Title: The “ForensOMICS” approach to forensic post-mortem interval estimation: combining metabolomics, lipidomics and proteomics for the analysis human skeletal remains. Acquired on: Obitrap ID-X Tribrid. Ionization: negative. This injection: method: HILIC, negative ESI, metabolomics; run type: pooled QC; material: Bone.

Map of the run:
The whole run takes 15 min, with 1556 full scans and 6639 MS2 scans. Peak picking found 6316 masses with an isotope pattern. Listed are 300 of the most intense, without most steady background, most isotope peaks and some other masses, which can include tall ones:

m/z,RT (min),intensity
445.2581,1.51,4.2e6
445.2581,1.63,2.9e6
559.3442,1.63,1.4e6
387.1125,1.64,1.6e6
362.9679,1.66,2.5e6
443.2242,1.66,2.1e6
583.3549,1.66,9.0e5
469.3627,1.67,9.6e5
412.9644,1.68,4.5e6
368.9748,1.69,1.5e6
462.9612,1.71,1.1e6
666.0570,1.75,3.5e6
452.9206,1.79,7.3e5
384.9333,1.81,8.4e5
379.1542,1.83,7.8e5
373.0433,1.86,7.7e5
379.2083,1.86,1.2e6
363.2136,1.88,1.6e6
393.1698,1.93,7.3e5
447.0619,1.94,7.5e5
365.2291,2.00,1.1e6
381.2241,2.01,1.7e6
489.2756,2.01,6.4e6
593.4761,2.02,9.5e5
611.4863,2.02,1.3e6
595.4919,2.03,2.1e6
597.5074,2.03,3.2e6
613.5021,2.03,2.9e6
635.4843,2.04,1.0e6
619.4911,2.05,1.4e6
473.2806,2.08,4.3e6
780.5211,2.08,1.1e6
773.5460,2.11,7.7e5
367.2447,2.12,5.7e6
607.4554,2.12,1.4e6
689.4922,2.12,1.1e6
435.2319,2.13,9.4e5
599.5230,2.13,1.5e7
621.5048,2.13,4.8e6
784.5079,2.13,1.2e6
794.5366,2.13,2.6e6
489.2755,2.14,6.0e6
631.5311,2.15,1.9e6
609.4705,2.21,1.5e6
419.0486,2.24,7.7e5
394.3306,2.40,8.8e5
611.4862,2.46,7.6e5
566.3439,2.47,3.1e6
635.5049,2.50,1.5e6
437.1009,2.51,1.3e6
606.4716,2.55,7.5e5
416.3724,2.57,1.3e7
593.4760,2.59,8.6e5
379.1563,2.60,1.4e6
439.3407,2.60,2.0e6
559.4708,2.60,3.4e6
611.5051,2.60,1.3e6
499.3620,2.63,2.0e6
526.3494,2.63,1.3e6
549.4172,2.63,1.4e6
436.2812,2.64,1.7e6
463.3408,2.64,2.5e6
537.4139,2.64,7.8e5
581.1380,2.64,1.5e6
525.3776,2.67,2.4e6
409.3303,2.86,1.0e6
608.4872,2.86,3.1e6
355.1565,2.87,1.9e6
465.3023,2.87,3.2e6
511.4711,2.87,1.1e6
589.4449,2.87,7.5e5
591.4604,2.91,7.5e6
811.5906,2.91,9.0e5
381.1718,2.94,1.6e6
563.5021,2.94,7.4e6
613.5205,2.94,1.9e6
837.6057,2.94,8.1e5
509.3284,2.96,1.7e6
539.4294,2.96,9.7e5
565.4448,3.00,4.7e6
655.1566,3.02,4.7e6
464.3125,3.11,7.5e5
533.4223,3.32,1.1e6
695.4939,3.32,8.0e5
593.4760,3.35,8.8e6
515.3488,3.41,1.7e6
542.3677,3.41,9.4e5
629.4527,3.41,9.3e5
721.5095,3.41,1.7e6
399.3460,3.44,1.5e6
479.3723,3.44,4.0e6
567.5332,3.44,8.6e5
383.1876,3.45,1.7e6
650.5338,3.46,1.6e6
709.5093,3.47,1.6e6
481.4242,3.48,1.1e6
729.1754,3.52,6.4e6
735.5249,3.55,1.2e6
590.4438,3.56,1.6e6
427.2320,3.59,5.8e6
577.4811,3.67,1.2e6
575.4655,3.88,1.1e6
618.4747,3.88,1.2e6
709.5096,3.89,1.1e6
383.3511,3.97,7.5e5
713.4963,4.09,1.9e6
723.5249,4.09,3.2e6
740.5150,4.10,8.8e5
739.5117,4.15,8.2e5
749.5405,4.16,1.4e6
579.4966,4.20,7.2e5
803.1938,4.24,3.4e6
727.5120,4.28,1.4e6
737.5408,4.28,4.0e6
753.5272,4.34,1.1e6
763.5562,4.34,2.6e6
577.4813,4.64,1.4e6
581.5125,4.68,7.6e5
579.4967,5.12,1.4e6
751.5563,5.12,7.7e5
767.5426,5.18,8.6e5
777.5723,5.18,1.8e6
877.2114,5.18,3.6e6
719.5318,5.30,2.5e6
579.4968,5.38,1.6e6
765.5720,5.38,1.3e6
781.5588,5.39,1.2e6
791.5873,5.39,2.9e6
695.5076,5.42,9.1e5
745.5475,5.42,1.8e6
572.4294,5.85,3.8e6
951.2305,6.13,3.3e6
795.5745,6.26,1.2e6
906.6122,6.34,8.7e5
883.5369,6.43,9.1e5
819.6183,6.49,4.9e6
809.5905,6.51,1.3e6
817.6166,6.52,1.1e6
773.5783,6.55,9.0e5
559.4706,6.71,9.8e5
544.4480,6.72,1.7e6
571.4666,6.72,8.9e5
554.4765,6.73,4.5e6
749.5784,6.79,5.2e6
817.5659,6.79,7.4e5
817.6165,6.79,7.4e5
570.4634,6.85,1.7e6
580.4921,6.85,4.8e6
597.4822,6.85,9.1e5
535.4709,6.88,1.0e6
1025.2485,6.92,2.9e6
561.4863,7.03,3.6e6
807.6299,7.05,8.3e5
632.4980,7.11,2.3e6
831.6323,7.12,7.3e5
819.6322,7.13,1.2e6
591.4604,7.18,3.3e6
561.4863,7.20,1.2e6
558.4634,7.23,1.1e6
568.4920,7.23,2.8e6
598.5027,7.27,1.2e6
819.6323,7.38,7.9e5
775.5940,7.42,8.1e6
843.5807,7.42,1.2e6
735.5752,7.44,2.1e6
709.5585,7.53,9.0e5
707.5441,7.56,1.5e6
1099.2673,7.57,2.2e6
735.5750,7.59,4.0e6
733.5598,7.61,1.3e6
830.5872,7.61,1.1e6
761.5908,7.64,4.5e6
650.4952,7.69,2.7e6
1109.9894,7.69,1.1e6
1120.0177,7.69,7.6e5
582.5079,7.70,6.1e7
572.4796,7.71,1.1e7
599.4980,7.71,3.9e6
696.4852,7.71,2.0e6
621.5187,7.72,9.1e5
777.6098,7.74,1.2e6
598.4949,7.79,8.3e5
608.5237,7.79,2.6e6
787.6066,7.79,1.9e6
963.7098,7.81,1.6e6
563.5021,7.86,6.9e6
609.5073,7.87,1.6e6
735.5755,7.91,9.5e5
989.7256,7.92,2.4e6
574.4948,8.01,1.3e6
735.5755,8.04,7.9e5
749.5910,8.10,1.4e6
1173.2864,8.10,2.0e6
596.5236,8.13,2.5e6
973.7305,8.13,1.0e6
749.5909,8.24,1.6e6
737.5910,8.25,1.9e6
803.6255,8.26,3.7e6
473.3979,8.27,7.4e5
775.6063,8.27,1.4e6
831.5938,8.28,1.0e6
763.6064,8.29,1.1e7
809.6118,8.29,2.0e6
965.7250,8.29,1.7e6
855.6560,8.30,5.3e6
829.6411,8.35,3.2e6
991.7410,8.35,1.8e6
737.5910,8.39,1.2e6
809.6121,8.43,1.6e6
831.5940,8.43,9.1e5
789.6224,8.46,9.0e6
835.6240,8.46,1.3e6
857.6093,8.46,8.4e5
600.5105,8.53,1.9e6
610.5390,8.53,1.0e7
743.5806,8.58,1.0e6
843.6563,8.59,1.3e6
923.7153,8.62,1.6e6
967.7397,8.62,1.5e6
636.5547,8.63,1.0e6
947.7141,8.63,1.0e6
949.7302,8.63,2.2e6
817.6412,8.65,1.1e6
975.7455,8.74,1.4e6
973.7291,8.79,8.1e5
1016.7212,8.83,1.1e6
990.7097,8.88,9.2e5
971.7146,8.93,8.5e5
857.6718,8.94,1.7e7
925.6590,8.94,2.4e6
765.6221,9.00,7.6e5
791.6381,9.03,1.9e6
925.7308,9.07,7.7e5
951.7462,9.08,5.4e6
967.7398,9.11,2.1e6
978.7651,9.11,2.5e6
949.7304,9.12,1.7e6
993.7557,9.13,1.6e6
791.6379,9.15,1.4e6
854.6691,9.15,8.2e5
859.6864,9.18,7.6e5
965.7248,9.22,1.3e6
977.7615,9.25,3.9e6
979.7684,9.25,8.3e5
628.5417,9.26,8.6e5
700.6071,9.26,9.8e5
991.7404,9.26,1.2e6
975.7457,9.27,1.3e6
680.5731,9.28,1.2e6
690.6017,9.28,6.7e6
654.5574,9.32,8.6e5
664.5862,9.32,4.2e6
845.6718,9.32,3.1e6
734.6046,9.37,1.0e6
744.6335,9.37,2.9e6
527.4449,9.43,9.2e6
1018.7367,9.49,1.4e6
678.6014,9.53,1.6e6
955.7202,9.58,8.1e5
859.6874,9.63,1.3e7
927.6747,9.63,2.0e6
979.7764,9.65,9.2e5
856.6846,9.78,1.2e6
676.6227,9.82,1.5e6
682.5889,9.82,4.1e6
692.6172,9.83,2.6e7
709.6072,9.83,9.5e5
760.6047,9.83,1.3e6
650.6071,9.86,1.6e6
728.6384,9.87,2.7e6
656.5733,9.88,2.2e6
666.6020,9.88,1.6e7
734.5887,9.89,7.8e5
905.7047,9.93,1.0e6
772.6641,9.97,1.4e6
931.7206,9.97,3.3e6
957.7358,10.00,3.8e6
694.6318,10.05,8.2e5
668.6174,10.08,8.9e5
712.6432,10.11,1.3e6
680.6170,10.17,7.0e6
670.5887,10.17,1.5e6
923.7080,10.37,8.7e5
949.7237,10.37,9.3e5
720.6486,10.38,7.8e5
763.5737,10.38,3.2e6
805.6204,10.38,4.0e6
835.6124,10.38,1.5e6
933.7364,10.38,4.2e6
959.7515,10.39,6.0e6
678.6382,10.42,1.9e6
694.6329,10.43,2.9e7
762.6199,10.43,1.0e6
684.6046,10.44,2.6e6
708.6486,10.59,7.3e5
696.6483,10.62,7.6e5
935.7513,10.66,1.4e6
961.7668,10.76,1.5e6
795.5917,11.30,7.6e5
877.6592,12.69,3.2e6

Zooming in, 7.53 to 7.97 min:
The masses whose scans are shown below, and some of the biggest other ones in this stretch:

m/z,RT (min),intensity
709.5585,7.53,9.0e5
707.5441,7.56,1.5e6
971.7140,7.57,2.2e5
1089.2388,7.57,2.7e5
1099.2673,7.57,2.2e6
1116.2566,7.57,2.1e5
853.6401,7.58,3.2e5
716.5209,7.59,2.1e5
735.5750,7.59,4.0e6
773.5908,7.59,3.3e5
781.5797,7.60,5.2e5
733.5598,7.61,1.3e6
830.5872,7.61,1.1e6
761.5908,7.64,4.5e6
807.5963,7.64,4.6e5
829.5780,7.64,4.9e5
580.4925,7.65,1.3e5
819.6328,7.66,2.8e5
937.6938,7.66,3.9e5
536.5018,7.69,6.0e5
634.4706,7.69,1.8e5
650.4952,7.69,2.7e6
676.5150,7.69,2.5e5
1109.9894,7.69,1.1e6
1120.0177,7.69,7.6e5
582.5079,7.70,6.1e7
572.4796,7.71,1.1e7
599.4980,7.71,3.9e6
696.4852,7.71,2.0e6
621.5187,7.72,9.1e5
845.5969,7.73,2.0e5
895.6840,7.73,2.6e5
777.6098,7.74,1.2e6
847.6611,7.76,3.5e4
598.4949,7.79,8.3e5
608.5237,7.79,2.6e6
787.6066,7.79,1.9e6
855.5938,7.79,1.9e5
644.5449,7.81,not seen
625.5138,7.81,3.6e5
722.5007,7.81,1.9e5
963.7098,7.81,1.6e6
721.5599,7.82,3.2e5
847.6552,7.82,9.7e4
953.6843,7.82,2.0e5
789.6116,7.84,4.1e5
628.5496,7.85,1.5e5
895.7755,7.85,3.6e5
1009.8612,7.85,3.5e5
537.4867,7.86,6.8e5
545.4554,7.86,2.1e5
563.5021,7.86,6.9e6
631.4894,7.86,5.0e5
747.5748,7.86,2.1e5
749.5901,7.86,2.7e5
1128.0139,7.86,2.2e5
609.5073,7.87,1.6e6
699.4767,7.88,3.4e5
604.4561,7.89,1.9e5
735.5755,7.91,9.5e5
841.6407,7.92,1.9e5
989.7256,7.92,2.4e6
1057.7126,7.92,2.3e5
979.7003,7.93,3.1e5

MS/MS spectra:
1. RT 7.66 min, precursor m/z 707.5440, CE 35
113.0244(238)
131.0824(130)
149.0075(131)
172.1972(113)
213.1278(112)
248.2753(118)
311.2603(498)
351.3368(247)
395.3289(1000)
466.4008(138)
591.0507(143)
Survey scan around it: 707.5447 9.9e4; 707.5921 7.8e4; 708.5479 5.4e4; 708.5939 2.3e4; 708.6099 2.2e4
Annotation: Tentative composition C42H75O8-. A better scan would help confirm this. Some main peaks are unassigned, so the spectrum may be mixed.

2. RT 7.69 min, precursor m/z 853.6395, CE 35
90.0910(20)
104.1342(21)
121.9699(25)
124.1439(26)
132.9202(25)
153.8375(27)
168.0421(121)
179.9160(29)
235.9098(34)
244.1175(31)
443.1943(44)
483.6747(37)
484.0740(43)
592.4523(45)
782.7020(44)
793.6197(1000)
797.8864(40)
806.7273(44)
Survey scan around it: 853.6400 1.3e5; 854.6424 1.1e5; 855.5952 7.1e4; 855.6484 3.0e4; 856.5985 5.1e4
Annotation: Tentative composition C48H90N2O8P-. A better scan would help confirm this. Estimated probability 0.85.
Peaks: 793.6197 C46H86N2O6P- (C2H4O2 lost); 168.0421 C4H11NO4P-

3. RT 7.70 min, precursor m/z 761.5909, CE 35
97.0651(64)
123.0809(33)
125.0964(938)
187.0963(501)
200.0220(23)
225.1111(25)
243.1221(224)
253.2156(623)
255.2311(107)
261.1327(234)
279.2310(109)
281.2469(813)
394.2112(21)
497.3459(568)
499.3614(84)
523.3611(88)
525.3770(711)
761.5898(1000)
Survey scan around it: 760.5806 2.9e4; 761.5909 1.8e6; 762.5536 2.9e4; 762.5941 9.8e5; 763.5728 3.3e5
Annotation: Tentative composition C46H81O8-.
Peaks: 761.5898 C46H81O8- (precursor); 525.3770 C30H53O7-; 523.3611 C30H51O7-; 499.3614 C28H51O7-; 497.3459 C28H49O7-; 281.2469 C18H33O2-; 279.2310 C18H31O2-; 261.1327 C12H21O6-; 255.2311 C16H31O2-; 253.2156 C16H29O2-; 243.1221 C12H19O5-; 187.0963 C9H15O4-; 125.0964 C8H13O-; 97.0651 C6H9O-

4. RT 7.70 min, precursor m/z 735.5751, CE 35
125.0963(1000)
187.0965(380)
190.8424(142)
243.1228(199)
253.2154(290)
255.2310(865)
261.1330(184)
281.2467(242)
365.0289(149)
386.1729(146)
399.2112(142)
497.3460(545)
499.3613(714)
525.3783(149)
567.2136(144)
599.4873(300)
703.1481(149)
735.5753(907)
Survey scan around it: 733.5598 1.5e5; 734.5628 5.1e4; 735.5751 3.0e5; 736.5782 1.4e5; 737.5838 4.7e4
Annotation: C44H79O8-; most likely C44H80O8 as [M-H]-. No structure assigned. Estimated probability 0.93. Class: Glycerolipids.
Peaks: 735.5753 C44H79O8- (precursor); 599.4873 C35H67O7- (C9H12O lost); 525.3783 C30H53O7-; 499.3613 C28H51O7-; 497.3460 C28H49O7-; 281.2467 C18H33O2-; 261.1330 C12H21O6-; 255.2310 C16H31O2-; 253.2154 C16H29O2-; 243.1228 C12H19O5-; 187.0965 C9H15O4-; 125.0963 C8H13O-

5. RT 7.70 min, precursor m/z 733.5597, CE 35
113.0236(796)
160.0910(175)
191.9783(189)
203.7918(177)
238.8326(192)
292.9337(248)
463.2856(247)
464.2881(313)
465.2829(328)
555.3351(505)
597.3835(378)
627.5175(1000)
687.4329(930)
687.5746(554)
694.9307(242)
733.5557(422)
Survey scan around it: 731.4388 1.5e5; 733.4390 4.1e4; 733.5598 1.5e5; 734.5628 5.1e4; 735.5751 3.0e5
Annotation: Tentative composition C44H77O8-. A better scan would help confirm this. Some main peaks are unassigned, so the spectrum may be mixed.

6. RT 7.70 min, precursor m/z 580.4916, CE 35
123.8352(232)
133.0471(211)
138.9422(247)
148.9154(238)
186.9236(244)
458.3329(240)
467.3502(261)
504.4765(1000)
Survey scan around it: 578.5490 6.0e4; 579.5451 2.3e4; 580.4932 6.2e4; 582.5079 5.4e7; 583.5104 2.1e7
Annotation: Tentative composition C35H66NO5-. A better scan would help confirm this. Some main peaks are unassigned, so the spectrum may be mixed.

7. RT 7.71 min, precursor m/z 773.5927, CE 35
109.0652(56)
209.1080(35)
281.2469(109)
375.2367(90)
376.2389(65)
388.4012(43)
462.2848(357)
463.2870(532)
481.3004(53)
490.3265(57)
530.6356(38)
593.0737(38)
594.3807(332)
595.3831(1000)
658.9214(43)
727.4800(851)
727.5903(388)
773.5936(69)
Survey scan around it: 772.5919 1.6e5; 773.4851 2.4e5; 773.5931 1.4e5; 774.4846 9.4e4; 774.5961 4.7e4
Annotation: The ion is C43H82NO10-. What was isolated is the M+1 isotope of that ion. The spectrum may be mixed.

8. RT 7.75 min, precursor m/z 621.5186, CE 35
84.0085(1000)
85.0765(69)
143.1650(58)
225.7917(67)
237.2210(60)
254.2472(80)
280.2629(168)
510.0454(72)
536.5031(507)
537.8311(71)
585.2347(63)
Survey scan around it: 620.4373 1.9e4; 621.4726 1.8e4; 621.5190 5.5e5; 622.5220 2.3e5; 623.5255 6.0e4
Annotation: Candidate ion formulas, none certain: C37H69N2O5-, score 0.45. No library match.

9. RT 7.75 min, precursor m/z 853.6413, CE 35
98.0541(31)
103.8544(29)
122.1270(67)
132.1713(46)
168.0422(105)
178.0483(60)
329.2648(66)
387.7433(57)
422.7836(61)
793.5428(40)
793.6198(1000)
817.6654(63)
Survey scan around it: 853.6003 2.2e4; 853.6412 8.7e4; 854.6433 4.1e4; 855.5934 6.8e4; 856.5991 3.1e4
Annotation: Tentatively the lipid PE-Cer 44:4;O2 (C46H87N2O6P, [M+CH3COO]-). A better scan would help confirm this. Estimated probability 0.69.
Peaks: 793.6198 C46H86N2O6P- (C2H4O2 lost); 168.0422 C4H11NO4P-

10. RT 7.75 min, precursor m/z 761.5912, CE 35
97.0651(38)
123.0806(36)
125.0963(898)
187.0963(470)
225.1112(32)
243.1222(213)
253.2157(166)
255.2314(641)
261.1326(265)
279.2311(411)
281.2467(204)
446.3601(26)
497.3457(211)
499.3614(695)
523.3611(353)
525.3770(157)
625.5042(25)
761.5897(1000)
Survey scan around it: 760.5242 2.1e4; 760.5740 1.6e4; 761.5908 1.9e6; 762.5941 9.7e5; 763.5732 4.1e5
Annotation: Tentative composition C46H81O8-.
Peaks: 761.5897 C46H81O8- (precursor); 525.3770 C30H53O7-; 523.3611 C30H51O7-; 499.3614 C28H51O7-; 497.3457 C28H49O7-; 281.2467 C18H33O2-; 279.2311 C18H31O2-; 261.1326 C12H21O6-; 255.2314 C16H31O2-; 253.2157 C16H29O2-; 243.1222 C12H19O5-; 187.0963 C9H15O4-; 125.0963 C8H13O-; 97.0651 C6H9O-

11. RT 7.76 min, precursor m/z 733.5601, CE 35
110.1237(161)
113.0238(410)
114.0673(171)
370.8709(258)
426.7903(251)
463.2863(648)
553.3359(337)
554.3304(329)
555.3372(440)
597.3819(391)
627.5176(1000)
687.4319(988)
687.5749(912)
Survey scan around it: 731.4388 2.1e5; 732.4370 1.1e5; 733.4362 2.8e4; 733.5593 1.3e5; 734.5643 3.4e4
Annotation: Tentative composition C44H77O8-. A better scan would help confirm this. Some main peaks are unassigned, so the spectrum may be mixed.

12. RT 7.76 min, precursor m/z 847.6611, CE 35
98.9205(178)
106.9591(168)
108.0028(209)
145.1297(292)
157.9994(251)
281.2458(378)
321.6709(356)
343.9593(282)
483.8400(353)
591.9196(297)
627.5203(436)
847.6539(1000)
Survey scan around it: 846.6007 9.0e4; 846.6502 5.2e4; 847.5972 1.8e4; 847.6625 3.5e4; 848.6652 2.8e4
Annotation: Tentative composition C46H92N2O9P-. A better scan would help confirm this.

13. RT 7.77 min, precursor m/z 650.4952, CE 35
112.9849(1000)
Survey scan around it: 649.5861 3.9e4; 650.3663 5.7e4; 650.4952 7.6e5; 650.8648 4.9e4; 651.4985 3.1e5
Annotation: Tentatively the lipid Cer 34:1;O2 (C34H67NO3, [M+CF3COO]-). Another ion of the same compound would help confirm this. Estimated probability 0.54.
Peaks: 112.9849 C2F3O2-

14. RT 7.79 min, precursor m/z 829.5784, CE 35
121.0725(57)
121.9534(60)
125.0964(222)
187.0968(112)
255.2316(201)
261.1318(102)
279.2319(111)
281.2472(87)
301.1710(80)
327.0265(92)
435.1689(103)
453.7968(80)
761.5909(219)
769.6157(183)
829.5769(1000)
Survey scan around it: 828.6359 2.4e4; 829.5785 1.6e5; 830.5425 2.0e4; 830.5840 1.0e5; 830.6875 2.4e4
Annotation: Elutes with scan 3, and together they fit one molecule, C46H82O8, as [M-H]- there and [M-H+HCOONa]- here. That would make the ion C47H82NaO10-.
Peaks: 829.5769 C47H82NaO10- (precursor); 255.2316 C16H31O2-; 187.0968 C9H15O4-; 125.0964 C8H13O-

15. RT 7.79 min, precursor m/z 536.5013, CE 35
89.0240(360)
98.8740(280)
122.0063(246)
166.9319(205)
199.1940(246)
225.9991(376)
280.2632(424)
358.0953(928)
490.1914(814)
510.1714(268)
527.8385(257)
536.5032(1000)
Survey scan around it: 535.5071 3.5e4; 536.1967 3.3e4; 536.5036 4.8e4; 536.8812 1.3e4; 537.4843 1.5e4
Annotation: Elutes with scan 13, and the two masses fit one molecule, C34H67NO3, as [M+CF3COO]- there and [M-H]- here. The ion is then C34H66NO3-.

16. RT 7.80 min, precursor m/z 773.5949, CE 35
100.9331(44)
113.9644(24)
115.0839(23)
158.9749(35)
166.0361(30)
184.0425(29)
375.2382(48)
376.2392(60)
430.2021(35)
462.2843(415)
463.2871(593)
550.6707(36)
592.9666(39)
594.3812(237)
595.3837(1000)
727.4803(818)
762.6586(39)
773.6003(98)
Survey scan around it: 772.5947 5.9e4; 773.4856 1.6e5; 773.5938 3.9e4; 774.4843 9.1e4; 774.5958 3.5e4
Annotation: Tentative composition C43H82NO10-. What was isolated is the M+1 isotope of that ion. The spectrum may be mixed.

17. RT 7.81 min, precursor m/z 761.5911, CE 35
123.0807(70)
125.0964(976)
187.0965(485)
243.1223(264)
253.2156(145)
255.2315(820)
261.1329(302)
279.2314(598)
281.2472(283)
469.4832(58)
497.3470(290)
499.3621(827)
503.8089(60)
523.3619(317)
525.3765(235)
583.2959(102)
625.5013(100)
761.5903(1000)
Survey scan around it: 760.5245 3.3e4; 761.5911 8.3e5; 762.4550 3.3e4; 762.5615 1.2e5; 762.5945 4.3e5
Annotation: Tentative composition C46H81O8-.
Peaks: 761.5903 C46H81O8- (precursor); 625.5013 C37H69O7- (C9H12O lost); 525.3765 C30H53O7-; 523.3619 C30H51O7-; 499.3621 C28H51O7-; 497.3470 C28H49O7-; 281.2472 C18H33O2-; 279.2314 C18H31O2-; 261.1329 C12H21O6-; 255.2315 C16H31O2-; 253.2156 C16H29O2-; 243.1223 C12H19O5-; 187.0965 C9H15O4-; 125.0964 C8H13O-; 123.0807 C8H11O-

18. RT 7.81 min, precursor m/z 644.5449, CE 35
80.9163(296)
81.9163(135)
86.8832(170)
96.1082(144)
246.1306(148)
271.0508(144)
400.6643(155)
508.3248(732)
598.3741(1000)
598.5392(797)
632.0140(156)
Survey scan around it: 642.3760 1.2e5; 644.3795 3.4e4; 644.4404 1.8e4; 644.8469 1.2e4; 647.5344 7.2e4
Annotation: The ion is C37H74NO7-. Some main peaks are unassigned, so the spectrum may be mixed.

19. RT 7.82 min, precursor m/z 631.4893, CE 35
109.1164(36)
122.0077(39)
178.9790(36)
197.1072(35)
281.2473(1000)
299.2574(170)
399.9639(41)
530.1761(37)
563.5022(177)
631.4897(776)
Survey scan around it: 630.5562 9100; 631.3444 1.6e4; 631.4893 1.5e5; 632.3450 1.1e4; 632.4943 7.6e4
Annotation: [M-H+HCOONa]- of C36H68O4; a weak lead is 12-hydroxy stearic acid-C18:1, CCCCCCCCC=CCCCCCCCC(=O)OC(CCCCCC)CCCCCCCCCCC(=O)O or something close to it. Estimated probability 0.66. Class: Fatty Acyls. Another ion of the same compound would help confirm this.
Peaks: 631.4897 C37H68NaO6- (precursor); 299.2574 C18H35O3-

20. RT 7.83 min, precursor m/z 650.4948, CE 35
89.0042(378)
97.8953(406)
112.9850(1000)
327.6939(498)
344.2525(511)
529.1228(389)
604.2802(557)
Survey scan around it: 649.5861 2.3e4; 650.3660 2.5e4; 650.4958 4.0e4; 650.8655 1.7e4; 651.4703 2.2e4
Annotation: Tentatively the lipid Cer 34:1;O2 (C34H67NO3, [M+CF3COO]-). Another ion of the same compound would help confirm this. Estimated probability 0.54. The spectrum may be mixed.
Peaks: 112.9850 C2F3O2-

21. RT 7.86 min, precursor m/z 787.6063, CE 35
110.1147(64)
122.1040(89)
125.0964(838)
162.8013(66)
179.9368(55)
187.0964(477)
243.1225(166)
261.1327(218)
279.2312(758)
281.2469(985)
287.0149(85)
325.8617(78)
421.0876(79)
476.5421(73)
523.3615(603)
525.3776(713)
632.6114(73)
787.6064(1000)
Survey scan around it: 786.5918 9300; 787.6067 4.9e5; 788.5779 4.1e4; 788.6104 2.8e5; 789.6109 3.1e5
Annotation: Tentative composition C48H83O8-.
Peaks: 787.6064 C48H83O8- (precursor); 525.3776 C30H53O7-; 523.3615 C30H51O7-; 281.2469 C18H33O2-; 279.2312 C18H31O2-; 261.1327 C12H21O6-; 243.1225 C12H19O5-; 187.0964 C9H15O4-; 125.0964 C8H13O-

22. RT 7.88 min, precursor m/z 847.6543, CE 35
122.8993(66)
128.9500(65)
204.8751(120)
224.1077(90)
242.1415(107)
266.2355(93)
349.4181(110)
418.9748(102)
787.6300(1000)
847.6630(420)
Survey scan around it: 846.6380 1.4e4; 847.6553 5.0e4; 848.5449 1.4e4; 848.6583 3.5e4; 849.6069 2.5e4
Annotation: Likely the lipid SM 40:1;O3 (C45H91N2O7P, [M+HCOO]-). A better scan would help confirm this. Estimated probability 0.73.
Peaks: 787.6300 C44H88N2O7P- (C2H4O2 lost); 224.1077 C15H14NO-

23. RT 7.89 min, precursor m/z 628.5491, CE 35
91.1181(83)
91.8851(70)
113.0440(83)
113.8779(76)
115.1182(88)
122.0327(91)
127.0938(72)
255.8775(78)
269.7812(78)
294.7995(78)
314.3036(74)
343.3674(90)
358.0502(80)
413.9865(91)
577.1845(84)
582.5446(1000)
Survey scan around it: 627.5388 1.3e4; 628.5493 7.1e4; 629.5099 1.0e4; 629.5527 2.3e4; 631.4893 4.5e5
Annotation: Tentative composition C37H74NO6-. Estimated probability 0.74.
Peaks: 582.5446 C36H72NO4- (CH2O2 lost); 314.3036 C19H40NO2-

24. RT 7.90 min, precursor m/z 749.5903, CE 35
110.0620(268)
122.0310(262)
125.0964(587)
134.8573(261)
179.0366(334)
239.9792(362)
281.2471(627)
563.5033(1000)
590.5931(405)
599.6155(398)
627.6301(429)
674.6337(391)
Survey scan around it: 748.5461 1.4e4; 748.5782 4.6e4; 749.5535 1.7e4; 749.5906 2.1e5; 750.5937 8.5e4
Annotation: C45H81O8-; most likely C45H82O8 as [M-H]-. No structure assigned. A better scan would help confirm this. Estimated probability 0.91.
Peaks: 599.6155 C42H79O- (C3H2O7 lost); 563.5033 C36H67O4- (C9H14O4 lost); 281.2471 C18H33O2-; 125.0964 C8H13O-

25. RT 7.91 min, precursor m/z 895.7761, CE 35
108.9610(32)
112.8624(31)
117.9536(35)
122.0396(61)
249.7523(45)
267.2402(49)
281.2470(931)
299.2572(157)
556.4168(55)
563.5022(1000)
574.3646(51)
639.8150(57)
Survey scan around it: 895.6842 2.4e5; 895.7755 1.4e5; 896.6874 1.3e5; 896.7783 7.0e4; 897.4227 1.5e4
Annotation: Tentative composition C58H103O6-. The spectrum may be mixed.
Peaks: 563.5022 C36H67O4-; 299.2572 C18H35O3-; 281.2470 C18H33O2-

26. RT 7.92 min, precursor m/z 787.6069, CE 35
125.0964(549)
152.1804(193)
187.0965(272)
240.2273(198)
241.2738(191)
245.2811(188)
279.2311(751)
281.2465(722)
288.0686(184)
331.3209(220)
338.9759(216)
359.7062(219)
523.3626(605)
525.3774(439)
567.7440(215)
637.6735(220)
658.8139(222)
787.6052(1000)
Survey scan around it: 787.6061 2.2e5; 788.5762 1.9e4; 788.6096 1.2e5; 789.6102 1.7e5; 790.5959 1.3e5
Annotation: Tentative composition C48H83O8-.
Peaks: 787.6052 C48H83O8- (precursor); 525.3774 C30H53O7-; 523.3626 C30H51O7-; 331.3209 C20H43O3-; 281.2465 C18H33O2-; 279.2311 C18H31O2-; 187.0965 C9H15O4-; 125.0964 C8H13O-

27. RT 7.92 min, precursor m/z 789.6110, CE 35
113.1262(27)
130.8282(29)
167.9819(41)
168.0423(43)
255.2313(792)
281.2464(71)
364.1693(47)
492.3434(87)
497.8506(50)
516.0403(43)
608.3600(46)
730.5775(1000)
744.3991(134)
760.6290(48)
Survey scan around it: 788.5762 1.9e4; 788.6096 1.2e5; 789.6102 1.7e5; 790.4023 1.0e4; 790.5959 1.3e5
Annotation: Likely the lipid SM 37:1;O2 (C42H85N2O6P, [M+HCOO]-). A better scan would help confirm this. Estimated probability 0.81.
Peaks: 730.5775 C41H81NO7P- (C2H5NO lost); 492.3434 C25H51NO6P-; 281.2464 C18H33O2-; 255.2313 C16H31O2-; 168.0423 C4H11NO4P-

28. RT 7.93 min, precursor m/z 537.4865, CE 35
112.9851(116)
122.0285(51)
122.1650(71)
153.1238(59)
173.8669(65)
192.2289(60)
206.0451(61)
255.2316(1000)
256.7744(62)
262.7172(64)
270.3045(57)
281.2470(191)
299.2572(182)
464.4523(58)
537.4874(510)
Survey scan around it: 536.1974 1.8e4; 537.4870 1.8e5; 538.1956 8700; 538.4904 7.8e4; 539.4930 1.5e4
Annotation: C34H65O4-; most likely C34H66O4 as [M-H]-. No structure assigned. Estimated probability 0.91. Class: Fatty Acyls. A better scan would help confirm this.
Peaks: 537.4874 C34H65O4- (precursor); 299.2572 C18H35O3-; 281.2470 C18H33O2-; 255.2316 C16H31O2-
Chance of each structure for C34H66O4 [M-H]-: 16-hexadecanoyloxyoctadecanoic acid, CCCCCCCCCCCCCCCC(=O)OC(CC)CCCCCCCCCCCCCCC(=O)O, p=14%; Hexadecanoyl-8-hydroxyoctadecanoate ester, CCCCCCCCCCCCCCCC(=O)OC(CCCCCCCCCC)CCCCCCC(=O)O, p=13%; 13-PAHSA, CCCCCCCCCCCCCCCC(=O)OC(CCCCC)CCCCCCCCCCCC(=O)O, p=12%; Hexadecanoyl-11-hydroxyoctadecanoate ester, CCCCCCCCCCCCCCCC(=O)OC(CCCCCCC)CCCCCCCCCC(=O)O, p=9%; Hexadecanoyl-10-hydroxyoctadecanoate ester, CCCCCCCCCCCCCCCC(=O)OC(CCCCCCCC)CCCCCCCCC(=O)O, p=8%; none of these, p=44%

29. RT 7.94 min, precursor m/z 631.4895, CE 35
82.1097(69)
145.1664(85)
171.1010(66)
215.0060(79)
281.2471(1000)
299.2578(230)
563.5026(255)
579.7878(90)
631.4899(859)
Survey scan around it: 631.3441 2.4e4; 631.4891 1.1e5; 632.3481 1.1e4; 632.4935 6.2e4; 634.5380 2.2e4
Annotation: Likely FAHFA 36:1, CCCCCCCCC=CCCCCCCCC(=O)OC(CCCCCCCCC)CCCCCCCC(=O)O or a close isomer (C36H68O4, [M-H+HCOONa]-). Estimated probability 0.79. Class: Fatty Acyls. Another ion of the same compound would help confirm this.
Peaks: 631.4899 C37H68NaO6- (precursor); 299.2578 C18H35O3-

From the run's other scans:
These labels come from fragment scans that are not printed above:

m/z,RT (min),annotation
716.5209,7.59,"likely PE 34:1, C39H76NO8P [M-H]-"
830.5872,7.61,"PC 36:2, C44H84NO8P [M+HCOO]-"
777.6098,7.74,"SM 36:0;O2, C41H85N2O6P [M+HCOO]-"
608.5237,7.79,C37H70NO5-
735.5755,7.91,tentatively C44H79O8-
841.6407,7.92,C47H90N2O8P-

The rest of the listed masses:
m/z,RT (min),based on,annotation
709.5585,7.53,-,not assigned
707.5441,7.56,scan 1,tentatively C42H75O8- (the spectrum may be mixed)
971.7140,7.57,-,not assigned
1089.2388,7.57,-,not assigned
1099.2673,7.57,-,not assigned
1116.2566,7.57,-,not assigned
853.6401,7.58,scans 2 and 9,"tentatively PE-Cer 44:4;O2, C46H87N2O6P [M+CH3COO]-"
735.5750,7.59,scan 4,probably C44H80O8 [M-H]-
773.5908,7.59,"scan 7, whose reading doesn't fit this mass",not assigned
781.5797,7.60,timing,probably [M+HCOO]- of the molecule that gives 735.5750 (C44H80O8)
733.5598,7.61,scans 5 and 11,tentatively C44H77O8- (the spectrum may be mixed)
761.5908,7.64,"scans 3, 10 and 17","tentatively C46H81O8-, which with 807.5963 and 829.5780 fits [M-H]- of C46H82O8"
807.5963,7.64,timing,probably [M+HCOO]- of the molecule that gives 761.5908 (tentatively C46H82O8)
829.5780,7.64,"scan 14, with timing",probably [M-H+HCOONa]- of the molecule that gives 761.5908 (tentatively C46H82O8)
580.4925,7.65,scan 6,tentatively C35H66NO5- (the spectrum may be mixed)
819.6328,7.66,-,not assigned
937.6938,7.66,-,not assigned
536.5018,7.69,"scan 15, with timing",probably [M-H]- of the molecule that gives 650.4952 (tentatively Cer 34:1;O2)
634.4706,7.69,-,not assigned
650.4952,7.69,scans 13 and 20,"tentatively Cer 34:1;O2, C34H67NO3 [M+CF3COO]-"
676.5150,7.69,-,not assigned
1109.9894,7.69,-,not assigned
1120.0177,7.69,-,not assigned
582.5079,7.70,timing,probably [M+HCOO]- of the molecule that gives 650.4952 (tentatively Cer 34:1;O2)
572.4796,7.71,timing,probably [M+Cl]- of the molecule that gives 650.4952 (tentatively Cer 34:1;O2)
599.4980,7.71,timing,probably [M+NO3]- of the molecule that gives 650.4952 (tentatively Cer 34:1;O2)
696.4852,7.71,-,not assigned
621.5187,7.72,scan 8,not assigned
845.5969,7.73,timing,probably [M+HCOO+HCOONa]- of the molecule that gives 777.6098 (SM 36:0;O2)
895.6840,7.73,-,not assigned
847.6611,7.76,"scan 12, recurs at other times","tentatively C46H92N2O9P- (perhaps background, or a peak's tail)"
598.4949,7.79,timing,probably [M+Cl]- of the molecule that gives 608.5237 (C36H69NO3)
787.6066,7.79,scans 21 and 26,tentatively C48H83O8-
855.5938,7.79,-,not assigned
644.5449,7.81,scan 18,"probably C37H74NO7- (the spectrum may be mixed) (not in the survey scan, so doubtful)"
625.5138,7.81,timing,probably [M+NO3]- of the molecule that gives 608.5237 (C36H69NO3)
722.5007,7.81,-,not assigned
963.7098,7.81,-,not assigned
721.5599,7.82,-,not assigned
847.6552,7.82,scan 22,"likely SM 40:1;O3, C45H91N2O7P [M+HCOO]-"
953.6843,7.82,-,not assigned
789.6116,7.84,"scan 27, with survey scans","probably an isotope peak of 787.6066, and not the ion that its scan alone suggests"
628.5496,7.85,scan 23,tentatively C37H74NO6-
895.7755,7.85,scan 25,tentatively C58H103O6- (the spectrum may be mixed)
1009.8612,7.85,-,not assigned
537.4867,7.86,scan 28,probably C34H66O4 [M-H]-
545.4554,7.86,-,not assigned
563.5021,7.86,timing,probably [M-H]- of the molecule that gives 631.4894 (likely FAHFA 36:1 or an isomer)
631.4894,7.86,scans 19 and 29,"likely FAHFA 36:1 or an isomer, C36H68O4 [M-H+HCOONa]-"
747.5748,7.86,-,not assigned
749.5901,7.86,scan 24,probably C45H82O8 [M-H]-
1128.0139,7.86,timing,probably [2M-H]- of the molecule that gives 631.4894 (likely FAHFA 36:1 or an isomer)
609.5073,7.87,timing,probably [M+HCOO]- of the molecule that gives 631.4894 (likely FAHFA 36:1 or an isomer)
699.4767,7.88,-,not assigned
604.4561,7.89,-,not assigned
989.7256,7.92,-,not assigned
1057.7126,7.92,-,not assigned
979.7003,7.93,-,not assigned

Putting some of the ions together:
- At 7.59 min, 2 masses probably come from one molecule, C44H80O8: 735.5750 [M-H]- and 781.5797 [M+HCOO]-.
- At 7.64 min, 3 masses probably come from one molecule, C46H82O8: 761.5908 [M-H]-, 807.5963 [M+HCOO]- and 829.5780 [M-H+HCOONa]-.
- At 7.69 min, 5 masses probably come from one molecule, tentatively Cer 34:1;O2 (C34H67NO3): 650.4952 [M+CF3COO]-, 536.5018 [M-H]-, 582.5079 [M+HCOO]-, 572.4796 [M+Cl]- and 599.4980 [M+NO3]-.
- At 7.74 min, 2 masses probably come from one molecule, SM 36:0;O2 (C41H85N2O6P): 777.6098 [M+HCOO]- and 845.5969 [M+HCOO+HCOONa]-.
- At 7.79 min, 3 masses probably come from one molecule, C36H69NO3: 608.5237 [M+HCOO]-, 598.4949 [M+Cl]- and 625.5138 [M+NO3]-.
- At 7.86 min, 4 masses probably come from one molecule, likely FAHFA 36:1 or an isomer (C36H68O4): 631.4894 [M-H+HCOONa]-, 563.5021 [M-H]-, 609.5073 [M+HCOO]- and 1128.0139 [2M-H]-.